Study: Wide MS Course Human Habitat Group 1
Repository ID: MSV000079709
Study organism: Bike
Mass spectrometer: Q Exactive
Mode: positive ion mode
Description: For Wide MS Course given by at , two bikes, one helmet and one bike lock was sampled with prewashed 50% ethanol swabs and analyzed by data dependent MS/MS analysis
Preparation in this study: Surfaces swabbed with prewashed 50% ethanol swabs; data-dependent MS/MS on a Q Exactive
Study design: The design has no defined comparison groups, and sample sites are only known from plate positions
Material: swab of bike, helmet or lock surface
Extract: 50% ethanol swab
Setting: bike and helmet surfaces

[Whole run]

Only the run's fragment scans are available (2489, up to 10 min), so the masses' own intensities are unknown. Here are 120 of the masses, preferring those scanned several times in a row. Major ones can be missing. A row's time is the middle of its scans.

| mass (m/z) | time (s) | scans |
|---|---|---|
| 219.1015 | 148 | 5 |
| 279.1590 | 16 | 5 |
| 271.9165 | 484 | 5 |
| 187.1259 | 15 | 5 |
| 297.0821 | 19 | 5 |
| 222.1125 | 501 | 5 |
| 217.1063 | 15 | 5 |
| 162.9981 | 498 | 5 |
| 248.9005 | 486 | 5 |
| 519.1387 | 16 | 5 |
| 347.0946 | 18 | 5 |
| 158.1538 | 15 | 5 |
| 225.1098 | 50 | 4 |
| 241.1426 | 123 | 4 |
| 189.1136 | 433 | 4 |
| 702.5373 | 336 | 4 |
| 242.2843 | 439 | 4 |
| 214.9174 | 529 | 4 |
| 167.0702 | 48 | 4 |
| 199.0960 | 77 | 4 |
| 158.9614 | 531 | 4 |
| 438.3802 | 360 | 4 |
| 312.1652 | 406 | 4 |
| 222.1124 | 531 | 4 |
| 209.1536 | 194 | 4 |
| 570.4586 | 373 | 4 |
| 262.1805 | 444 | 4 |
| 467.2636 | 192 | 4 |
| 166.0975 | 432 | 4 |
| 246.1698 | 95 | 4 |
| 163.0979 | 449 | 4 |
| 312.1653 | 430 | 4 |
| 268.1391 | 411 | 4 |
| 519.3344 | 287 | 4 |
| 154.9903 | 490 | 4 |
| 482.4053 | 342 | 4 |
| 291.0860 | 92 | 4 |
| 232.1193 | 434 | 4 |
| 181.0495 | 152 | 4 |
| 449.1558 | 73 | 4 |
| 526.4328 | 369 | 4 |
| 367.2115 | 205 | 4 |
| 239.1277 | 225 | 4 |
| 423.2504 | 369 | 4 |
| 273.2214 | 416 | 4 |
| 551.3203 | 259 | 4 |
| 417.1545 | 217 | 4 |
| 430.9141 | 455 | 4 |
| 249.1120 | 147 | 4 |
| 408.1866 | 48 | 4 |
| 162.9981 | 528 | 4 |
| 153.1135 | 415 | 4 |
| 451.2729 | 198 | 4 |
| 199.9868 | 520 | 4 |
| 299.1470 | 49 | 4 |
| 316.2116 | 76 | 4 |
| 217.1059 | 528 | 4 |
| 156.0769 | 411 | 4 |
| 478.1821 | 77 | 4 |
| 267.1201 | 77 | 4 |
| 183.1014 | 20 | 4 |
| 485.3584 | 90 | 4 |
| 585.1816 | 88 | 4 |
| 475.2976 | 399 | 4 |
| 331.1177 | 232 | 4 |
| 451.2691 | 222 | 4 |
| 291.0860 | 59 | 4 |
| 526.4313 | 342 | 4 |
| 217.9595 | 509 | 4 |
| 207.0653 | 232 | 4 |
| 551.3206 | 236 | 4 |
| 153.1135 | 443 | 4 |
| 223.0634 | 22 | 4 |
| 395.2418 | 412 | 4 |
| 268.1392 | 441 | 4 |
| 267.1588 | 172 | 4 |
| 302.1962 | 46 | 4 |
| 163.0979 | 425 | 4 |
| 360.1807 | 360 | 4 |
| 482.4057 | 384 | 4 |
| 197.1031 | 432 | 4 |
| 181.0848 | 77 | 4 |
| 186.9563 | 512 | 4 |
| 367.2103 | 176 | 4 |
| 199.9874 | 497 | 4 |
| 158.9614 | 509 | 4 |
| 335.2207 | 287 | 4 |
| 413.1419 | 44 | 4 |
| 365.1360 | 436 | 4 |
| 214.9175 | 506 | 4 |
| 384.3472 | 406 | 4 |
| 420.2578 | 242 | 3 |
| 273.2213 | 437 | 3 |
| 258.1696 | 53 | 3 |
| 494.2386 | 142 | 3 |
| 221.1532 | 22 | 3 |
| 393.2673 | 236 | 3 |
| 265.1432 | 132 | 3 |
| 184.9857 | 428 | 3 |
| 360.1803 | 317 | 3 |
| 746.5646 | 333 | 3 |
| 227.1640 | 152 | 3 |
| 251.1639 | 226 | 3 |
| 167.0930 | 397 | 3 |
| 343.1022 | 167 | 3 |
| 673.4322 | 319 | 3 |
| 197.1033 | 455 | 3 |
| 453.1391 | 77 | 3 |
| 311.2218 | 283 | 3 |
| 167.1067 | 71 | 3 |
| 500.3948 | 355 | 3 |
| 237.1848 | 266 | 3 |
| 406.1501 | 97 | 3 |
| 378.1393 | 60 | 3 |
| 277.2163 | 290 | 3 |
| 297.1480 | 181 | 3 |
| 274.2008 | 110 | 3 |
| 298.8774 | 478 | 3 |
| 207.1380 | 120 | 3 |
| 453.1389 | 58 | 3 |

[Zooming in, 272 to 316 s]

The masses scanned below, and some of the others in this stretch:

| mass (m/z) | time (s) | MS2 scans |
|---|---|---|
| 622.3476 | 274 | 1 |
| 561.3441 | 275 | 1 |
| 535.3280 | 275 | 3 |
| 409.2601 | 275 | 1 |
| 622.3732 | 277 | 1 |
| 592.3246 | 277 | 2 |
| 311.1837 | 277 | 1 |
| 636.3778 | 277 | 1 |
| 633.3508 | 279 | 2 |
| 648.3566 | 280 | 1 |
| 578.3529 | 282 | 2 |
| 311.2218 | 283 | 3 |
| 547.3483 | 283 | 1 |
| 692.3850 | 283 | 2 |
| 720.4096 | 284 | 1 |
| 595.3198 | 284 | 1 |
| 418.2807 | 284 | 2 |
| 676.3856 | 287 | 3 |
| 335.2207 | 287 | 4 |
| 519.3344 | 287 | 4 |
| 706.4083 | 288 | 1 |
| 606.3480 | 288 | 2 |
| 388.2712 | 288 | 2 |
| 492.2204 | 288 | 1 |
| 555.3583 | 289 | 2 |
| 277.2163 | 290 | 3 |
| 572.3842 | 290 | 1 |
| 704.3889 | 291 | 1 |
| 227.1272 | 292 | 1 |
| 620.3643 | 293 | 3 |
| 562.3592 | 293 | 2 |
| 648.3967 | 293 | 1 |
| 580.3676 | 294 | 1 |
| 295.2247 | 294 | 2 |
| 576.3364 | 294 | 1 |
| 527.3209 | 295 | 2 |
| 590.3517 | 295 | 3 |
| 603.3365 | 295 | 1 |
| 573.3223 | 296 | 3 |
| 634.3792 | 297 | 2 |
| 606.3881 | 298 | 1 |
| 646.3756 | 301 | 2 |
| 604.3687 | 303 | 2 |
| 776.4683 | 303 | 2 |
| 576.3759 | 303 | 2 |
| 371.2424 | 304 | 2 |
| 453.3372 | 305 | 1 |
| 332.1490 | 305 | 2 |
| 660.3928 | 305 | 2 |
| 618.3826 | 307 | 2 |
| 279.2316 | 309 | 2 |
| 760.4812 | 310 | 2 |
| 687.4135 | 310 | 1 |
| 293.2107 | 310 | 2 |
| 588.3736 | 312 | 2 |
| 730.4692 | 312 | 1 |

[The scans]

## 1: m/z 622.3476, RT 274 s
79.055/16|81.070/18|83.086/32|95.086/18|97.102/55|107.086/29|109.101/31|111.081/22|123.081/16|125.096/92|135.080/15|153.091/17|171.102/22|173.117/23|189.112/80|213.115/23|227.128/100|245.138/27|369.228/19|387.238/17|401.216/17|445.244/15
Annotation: Fragments with one fitting formula: 173.117 C9H17O3+, 171.102 C9H15O3+, 111.081 C7H11O+, 109.101 C8H13+, 107.086 C8H11+, 97.102 C7H13+, 95.086 C7H11+, 83.086 C6H11+, 81.070 C6H9+, 79.055 C6H7+. Tentative formulas, best first: C35H48N3O7+, score 0.09. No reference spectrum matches.

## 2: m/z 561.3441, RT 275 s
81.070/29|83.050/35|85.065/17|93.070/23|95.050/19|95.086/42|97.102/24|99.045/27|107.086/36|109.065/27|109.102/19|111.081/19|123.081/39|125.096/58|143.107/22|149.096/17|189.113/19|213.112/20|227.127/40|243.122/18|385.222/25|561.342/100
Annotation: Fragments with one fitting formula: 111.081 C7H11O+, 109.102 C8H13+, 109.065 C7H9O+, 107.086 C8H11+, 99.045 C5H7O2+, 97.102 C7H13+, 95.086 C7H11+, 95.050 C6H7O+, 93.070 C7H9+, 85.065 C5H9O+, 83.050 C5H7O+, 81.070 C6H9+. Tentative formulas, best first: C32H49O8+, score 0.23. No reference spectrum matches.

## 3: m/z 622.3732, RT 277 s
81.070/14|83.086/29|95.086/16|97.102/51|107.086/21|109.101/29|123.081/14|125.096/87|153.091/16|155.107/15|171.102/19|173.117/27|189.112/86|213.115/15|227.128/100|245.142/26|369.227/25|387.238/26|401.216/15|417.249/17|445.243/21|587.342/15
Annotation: Fragments with one fitting formula: 173.117 C9H17O3+, 171.102 C9H15O3+, 155.107 C9H15O2+, 109.101 C8H13+, 107.086 C8H11+, 97.102 C7H13+, 95.086 C7H11+, 83.086 C6H11+, 81.070 C6H9+. No formula scored well. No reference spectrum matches.

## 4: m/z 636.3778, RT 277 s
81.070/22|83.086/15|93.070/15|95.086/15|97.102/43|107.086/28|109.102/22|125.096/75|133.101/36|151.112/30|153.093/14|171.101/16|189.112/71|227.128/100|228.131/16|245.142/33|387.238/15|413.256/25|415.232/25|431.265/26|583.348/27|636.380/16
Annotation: Fragments with one fitting formula: 151.112 C10H15O+, 109.102 C8H13+, 107.086 C8H11+, 97.102 C7H13+, 95.086 C7H11+, 93.070 C7H9+, 83.086 C6H11+, 81.070 C6H9+. No formula scored well. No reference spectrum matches.

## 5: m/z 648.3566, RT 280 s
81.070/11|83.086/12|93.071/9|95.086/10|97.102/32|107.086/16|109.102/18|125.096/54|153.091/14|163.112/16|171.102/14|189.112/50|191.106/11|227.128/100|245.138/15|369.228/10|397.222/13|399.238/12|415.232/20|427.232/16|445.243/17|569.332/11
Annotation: Fragments with one fitting formula: 171.102 C9H15O3+, 109.102 C8H13+, 107.086 C8H11+, 97.102 C7H13+, 95.086 C7H11+, 83.086 C6H11+, 81.070 C6H9+. Tentative formulas, best first: C31H54NO13+, score 0.20. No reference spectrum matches.

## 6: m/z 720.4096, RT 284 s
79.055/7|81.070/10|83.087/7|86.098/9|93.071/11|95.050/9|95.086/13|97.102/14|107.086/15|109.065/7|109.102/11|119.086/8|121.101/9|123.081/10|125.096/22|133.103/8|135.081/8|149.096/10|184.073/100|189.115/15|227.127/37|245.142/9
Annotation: Fragments with one fitting formula: 119.086 C9H11+, 109.102 C8H13+, 109.065 C7H9O+, 107.086 C8H11+, 97.102 C7H13+, 95.086 C7H11+, 95.050 C6H7O+, 81.070 C6H9+, 79.055 C6H7+. No formula scored well. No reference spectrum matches.

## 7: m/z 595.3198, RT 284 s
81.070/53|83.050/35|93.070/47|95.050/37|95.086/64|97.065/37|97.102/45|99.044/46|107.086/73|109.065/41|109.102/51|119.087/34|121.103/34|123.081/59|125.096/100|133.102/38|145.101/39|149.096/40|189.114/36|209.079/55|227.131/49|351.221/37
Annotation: Fragments with one fitting formula: 145.101 C11H13+, 109.102 C8H13+, 109.065 C7H9O+, 107.086 C8H11+, 99.044 C5H7O2+, 97.102 C7H13+, 97.065 C6H9O+, 95.086 C7H11+, 95.050 C6H7O+, 93.070 C7H9+, 83.050 C5H7O+, 81.070 C6H9+. No formula scored well. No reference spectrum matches.

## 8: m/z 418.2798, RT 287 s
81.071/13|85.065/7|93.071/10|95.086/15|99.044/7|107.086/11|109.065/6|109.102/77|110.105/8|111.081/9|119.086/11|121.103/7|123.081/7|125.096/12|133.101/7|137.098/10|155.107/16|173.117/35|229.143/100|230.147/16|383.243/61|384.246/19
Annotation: Best ion formula, uncertain: C21H40NO7+.
Annotated peaks:
  m/z 81.071 C6H9+
  m/z 85.065 C5H9O+
  m/z 95.086 C7H11+
  m/z 99.044 C5H7O2+
  m/z 107.086 C8H11+
  m/z 109.065 C7H9O+
  m/z 109.102 C8H13+
  m/z 111.081 C7H11O+
  m/z 119.086 C9H11+
  m/z 155.107 C9H15O2+
  m/z 173.117 C9H17O3+
  m/z 229.143 C12H21O4+
  m/z 383.243 C21H35O6+

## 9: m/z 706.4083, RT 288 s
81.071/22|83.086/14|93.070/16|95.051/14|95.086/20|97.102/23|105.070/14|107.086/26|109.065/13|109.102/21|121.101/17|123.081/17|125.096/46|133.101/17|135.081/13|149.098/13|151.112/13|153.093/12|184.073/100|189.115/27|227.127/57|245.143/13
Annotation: Fragments with one fitting formula: 151.112 C10H15O+, 109.102 C8H13+, 109.065 C7H9O+, 107.086 C8H11+, 105.070 C8H9+, 97.102 C7H13+, 95.086 C7H11+, 93.070 C7H9+, 83.086 C6H11+, 81.071 C6H9+. No formula scored well. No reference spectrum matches.

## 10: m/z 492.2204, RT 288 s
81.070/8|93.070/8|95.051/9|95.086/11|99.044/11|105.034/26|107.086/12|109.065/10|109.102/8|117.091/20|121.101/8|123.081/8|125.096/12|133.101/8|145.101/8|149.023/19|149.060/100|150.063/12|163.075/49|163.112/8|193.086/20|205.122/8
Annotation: C25H34NO9+; most likely C25H30O9 as [M+NH4]+. No structure assigned. Class: Benzene and substituted derivatives.
Annotated peaks:
  m/z 81.070 C6H9+
  m/z 93.070 C7H9+
  m/z 95.086 C7H11+
  m/z 99.044 C5H7O2+
  m/z 105.034 C7H5O+
  m/z 107.086 C8H11+
  m/z 109.065 C7H9O+
  m/z 109.102 C8H13+
  m/z 117.091 C6H13O2+
  m/z 145.101 C11H13+
  m/z 149.023 C8H5O3+
  m/z 149.060 C9H9O2+
  m/z 163.075 C10H11O2+
  m/z 163.112 C11H15O+
  m/z 193.086 C11H13O3+
  m/z 205.122 C13H17O2+

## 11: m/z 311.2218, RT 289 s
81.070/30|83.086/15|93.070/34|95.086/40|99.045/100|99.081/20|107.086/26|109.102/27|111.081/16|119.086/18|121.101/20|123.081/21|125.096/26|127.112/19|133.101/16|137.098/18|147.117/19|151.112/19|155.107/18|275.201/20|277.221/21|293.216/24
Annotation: The ion is C18H31O4+.
Possible structures for C18H30O4 [M+H]+ (probability):
  Sterebin A, CC(=O)C=CC1C(C)(O)C(O)C(O)C2C(C)(C)CCCC21C, p=0.10
  other, p=0.90
Annotated peaks:
  m/z 81.070 C6H9+
  m/z 83.086 C6H11+
  m/z 93.070 C7H9+
  m/z 95.086 C7H11+
  m/z 99.045 C5H7O2+
  m/z 99.081 C6H11O+
  m/z 107.086 C8H11+
  m/z 109.102 C8H13+
  m/z 111.081 C7H11O+
  m/z 119.086 C9H11+
  m/z 127.112 C8H15O+
  m/z 147.117 C11H15+
  m/z 151.112 C10H15O+
  m/z 155.107 C9H15O2+
  m/z 275.201 C18H27O2+

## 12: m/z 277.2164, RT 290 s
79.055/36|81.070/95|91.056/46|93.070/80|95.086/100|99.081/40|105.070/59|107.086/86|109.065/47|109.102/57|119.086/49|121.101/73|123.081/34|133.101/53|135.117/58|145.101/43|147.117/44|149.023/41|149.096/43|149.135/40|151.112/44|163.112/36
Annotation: Level 3: C18H30O3 | [M+H-H2O]+ | FA 18:3;O or isomer. Only the carbons, unsaturation and extra oxygens of the chain are known. Compound class: fatty acid.
Annotated peaks:
  m/z 79.055 C6H7+
  m/z 81.070 C6H9+
  m/z 93.070 C7H9+
  m/z 95.086 C7H11+
  m/z 99.081 C6H11O+
  m/z 105.070 C8H9+
  m/z 107.086 C8H11+
  m/z 109.065 C7H9O+
  m/z 109.102 C8H13+
  m/z 119.086 C9H11+
  m/z 135.117 C10H15+
  m/z 145.101 C11H13+
  m/z 147.117 C11H15+
  m/z 163.112 C11H15O+

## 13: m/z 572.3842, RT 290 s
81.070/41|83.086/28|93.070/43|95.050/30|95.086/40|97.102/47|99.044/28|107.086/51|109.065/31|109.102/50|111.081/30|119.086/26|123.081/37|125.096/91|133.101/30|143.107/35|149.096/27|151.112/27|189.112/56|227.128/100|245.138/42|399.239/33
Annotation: Fragments with one fitting formula: 151.112 C10H15O+, 143.107 C8H15O2+, 119.086 C9H11+, 111.081 C7H11O+, 109.102 C8H13+, 109.065 C7H9O+, 107.086 C8H11+, 99.044 C5H7O2+, 97.102 C7H13+, 95.086 C7H11+, 95.050 C6H7O+, 93.070 C7H9+, 83.086 C6H11+, 81.070 C6H9+. Tentative formulas, best first: C27H60NO7P2+, score 0.09. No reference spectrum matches.

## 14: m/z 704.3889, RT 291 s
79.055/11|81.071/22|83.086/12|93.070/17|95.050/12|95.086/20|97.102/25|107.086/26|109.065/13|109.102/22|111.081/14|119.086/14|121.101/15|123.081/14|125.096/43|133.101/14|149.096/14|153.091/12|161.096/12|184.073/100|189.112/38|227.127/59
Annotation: Fragments with one fitting formula: 119.086 C9H11+, 111.081 C7H11O+, 109.102 C8H13+, 109.065 C7H9O+, 107.086 C8H11+, 97.102 C7H13+, 95.086 C7H11+, 95.050 C6H7O+, 93.070 C7H9+, 83.086 C6H11+, 81.071 C6H9+, 79.055 C6H7+. Tentative formulas, best first: C31H64NO12P2+, score 0.32. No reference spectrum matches.

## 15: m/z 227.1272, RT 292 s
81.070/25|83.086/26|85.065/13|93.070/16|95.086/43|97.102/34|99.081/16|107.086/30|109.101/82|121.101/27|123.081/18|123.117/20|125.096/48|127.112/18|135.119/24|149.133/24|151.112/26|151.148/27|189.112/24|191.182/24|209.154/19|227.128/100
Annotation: The ion is C12H19O4+.
Annotated peaks:
  m/z 81.070 C6H9+
  m/z 83.086 C6H11+
  m/z 85.065 C5H9O+
  m/z 93.070 C7H9+
  m/z 95.086 C7H11+
  m/z 97.102 C7H13+
  m/z 99.081 C6H11O+
  m/z 107.086 C8H11+
  m/z 109.101 C8H13+
  m/z 123.117 C9H15+
  m/z 127.112 C8H15O+
  m/z 149.133 C11H17+
  m/z 151.112 C10H15O+
  m/z 189.112 C9H17O4+
  m/z 227.128 C12H19O4+ (precursor)

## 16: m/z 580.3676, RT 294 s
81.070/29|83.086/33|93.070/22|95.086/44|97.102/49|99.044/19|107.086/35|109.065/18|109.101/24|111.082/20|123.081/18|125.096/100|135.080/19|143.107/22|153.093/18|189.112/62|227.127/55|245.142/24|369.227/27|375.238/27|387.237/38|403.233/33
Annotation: Best ion formula, uncertain: C28H54NO11+. This ion alone may not settle the call.
Annotated peaks:
  m/z 81.070 C6H9+
  m/z 83.086 C6H11+
  m/z 93.070 C7H9+
  m/z 95.086 C7H11+
  m/z 97.102 C7H13+
  m/z 99.044 C5H7O2+
  m/z 107.086 C8H11+
  m/z 109.065 C7H9O+
  m/z 109.101 C8H13+
  m/z 143.107 C8H15O2+
  m/z 189.112 C9H17O4+
  m/z 227.127 C12H19O4+
  m/z 245.142 C15H19NO2+•
  m/z 375.238 C19H35O7+
  m/z 387.237 C20H35O7+
  m/z 403.233 C20H35O8+

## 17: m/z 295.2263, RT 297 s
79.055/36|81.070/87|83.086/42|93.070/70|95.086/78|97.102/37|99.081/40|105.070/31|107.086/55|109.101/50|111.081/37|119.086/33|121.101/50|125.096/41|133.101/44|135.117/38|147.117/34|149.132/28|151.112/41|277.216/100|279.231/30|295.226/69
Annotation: The ion is C18H31O3+.
Annotated peaks:
  m/z 79.055 C6H7+
  m/z 81.070 C6H9+
  m/z 83.086 C6H11+
  m/z 93.070 C7H9+
  m/z 95.086 C7H11+
  m/z 97.102 C7H13+
  m/z 99.081 C6H11O+
  m/z 105.070 C8H9+
  m/z 107.086 C8H11+
  m/z 109.101 C8H13+
  m/z 111.081 C7H11O+
  m/z 119.086 C9H11+
  m/z 135.117 C10H15+
  m/z 147.117 C11H15+
  m/z 149.132 C11H17+
  m/z 151.112 C10H15O+
  m/z 277.216 C18H29O2+
  m/z 295.226 C18H31O3+ (precursor)

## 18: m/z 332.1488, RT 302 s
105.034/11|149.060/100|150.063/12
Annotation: C18H18O5, seen as [M+NH4]+; assigned to Diethylene glycol dibenzoate, O=C(OCCOCCOC(=O)c1ccccc1)c1ccccc1. Class: Benzene and substituted derivatives.
Possible structures for C18H18O5 [M+NH4]+ (probability):
  Diethylene glycol dibenzoate, O=C(OCCOCCOC(=O)c1ccccc1)c1ccccc1, p=0.97
  other, p=0.03
Annotated peaks:
  m/z 105.034 C7H5O+ benzoyl
  m/z 149.060 C9H9O2+

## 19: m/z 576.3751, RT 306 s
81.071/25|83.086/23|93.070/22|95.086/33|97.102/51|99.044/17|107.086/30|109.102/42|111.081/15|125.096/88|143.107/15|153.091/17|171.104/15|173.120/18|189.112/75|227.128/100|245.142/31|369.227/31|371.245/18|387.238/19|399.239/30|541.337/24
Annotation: The ion is C29H54NO10+.
Annotated peaks:
  m/z 81.071 C6H9+
  m/z 83.086 C6H11+
  m/z 93.070 C7H9+
  m/z 95.086 C7H11+
  m/z 97.102 C7H13+
  m/z 99.044 C5H7O2+
  m/z 107.086 C8H11+
  m/z 109.102 C8H13+
  m/z 111.081 C7H11O+
  m/z 143.107 C8H15O2+
  m/z 171.104 C12H13N+•
  m/z 173.120 C12H15N+•
  m/z 189.112 C9H17O4+
  m/z 227.128 C12H19O4+
  m/z 245.142 C15H19NO2+•
  m/z 369.227 C20H33O6+
  m/z 387.238 C20H35O7+
  m/z 399.239 C21H35O7+
  m/z 541.337 C29H49O9+

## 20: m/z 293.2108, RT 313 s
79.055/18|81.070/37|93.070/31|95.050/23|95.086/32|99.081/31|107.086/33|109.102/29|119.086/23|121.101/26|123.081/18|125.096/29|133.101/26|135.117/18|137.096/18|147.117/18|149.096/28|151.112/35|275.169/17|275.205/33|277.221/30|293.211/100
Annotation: Best ion formula, uncertain: C18H29O3+.
Annotated peaks:
  m/z 79.055 C6H7+
  m/z 81.070 C6H9+
  m/z 93.070 C7H9+
  m/z 95.050 C6H7O+
  m/z 95.086 C7H11+
  m/z 99.081 C6H11O+
  m/z 107.086 C8H11+
  m/z 109.102 C8H13+
  m/z 119.086 C9H11+
  m/z 135.117 C10H15+
  m/z 137.096 C9H13O+
  m/z 147.117 C11H15+
  m/z 151.112 C10H15O+
  m/z 293.211 C18H29O3+ (precursor)

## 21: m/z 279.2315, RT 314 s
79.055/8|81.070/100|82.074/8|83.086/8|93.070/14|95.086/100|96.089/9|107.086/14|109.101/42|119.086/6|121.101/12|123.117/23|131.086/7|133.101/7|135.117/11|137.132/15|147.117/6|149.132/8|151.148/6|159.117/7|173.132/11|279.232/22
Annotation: Lipid FA 18:3 (C18H30O2, [M+H]+), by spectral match. Compound class: fatty acid.
Annotated peaks:
  m/z 79.055 C6H7+
  m/z 81.070 C6H9+
  m/z 83.086 C6H11+
  m/z 93.070 C7H9+
  m/z 95.086 C7H11+
  m/z 107.086 C8H11+
  m/z 109.101 C8H13+
  m/z 119.086 C9H11+
  m/z 123.117 C9H15+
  m/z 131.086 C10H11+
  m/z 135.117 C10H15+
  m/z 137.132 C10H17+
  m/z 147.117 C11H15+
  m/z 149.132 C11H17+
  m/z 151.148 C11H19+
  m/z 279.232 C18H31O2+ (precursor)

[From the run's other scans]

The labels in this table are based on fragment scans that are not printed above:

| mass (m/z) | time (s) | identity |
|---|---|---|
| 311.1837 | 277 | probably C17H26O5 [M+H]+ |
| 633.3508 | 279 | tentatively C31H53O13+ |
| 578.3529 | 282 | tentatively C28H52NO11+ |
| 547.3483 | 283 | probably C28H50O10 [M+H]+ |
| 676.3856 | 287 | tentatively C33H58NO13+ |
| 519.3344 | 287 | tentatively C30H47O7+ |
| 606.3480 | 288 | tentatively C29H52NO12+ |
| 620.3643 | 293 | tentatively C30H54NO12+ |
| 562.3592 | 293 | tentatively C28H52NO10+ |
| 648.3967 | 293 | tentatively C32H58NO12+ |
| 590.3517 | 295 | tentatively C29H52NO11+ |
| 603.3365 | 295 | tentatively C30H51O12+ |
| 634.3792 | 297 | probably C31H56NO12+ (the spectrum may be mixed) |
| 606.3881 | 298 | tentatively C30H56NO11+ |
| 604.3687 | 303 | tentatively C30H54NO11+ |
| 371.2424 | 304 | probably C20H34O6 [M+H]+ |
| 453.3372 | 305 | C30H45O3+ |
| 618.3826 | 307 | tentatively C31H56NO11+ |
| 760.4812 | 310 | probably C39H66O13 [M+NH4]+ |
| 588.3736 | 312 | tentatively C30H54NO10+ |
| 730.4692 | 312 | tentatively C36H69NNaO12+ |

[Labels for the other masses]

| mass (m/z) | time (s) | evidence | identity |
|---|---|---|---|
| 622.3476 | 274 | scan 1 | no label |
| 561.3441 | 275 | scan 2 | no label |
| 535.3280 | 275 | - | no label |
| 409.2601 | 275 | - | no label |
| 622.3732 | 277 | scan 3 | no label |
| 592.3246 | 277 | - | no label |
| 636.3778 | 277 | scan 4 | no label |
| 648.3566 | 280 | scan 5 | no label |
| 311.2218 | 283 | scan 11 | C18H31O4+ |
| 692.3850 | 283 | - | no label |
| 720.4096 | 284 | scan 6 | no label |
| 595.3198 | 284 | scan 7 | no label |
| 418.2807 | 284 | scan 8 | tentatively C21H40NO7+ |
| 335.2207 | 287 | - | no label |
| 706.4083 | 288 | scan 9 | no label |
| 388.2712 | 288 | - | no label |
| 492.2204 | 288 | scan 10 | probably C25H30O9 [M+NH4]+ |
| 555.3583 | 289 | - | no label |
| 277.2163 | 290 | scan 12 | tentatively FA 18:3;O or an isomer, C18H30O3 [M+H-H2O]+ |
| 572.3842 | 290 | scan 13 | no label |
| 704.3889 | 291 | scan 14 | no label |
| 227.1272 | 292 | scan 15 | C12H19O4+ |
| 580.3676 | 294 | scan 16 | tentatively C28H54NO11+ |
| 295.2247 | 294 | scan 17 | C18H31O3+ |
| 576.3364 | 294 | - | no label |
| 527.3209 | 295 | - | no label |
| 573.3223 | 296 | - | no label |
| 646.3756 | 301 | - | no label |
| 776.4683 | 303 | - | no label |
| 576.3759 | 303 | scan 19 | C29H54NO10+ |
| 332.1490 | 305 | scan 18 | Diethylene glycol dibenzoate, C18H18O5 [M+NH4]+, usually a lab contaminant |
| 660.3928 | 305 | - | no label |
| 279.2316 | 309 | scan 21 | putatively FA 18:3, C18H30O2 [M+H]+ |
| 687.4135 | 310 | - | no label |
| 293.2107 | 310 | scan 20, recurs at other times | tentatively C18H29O3+ (perhaps background, or a peak's tail) |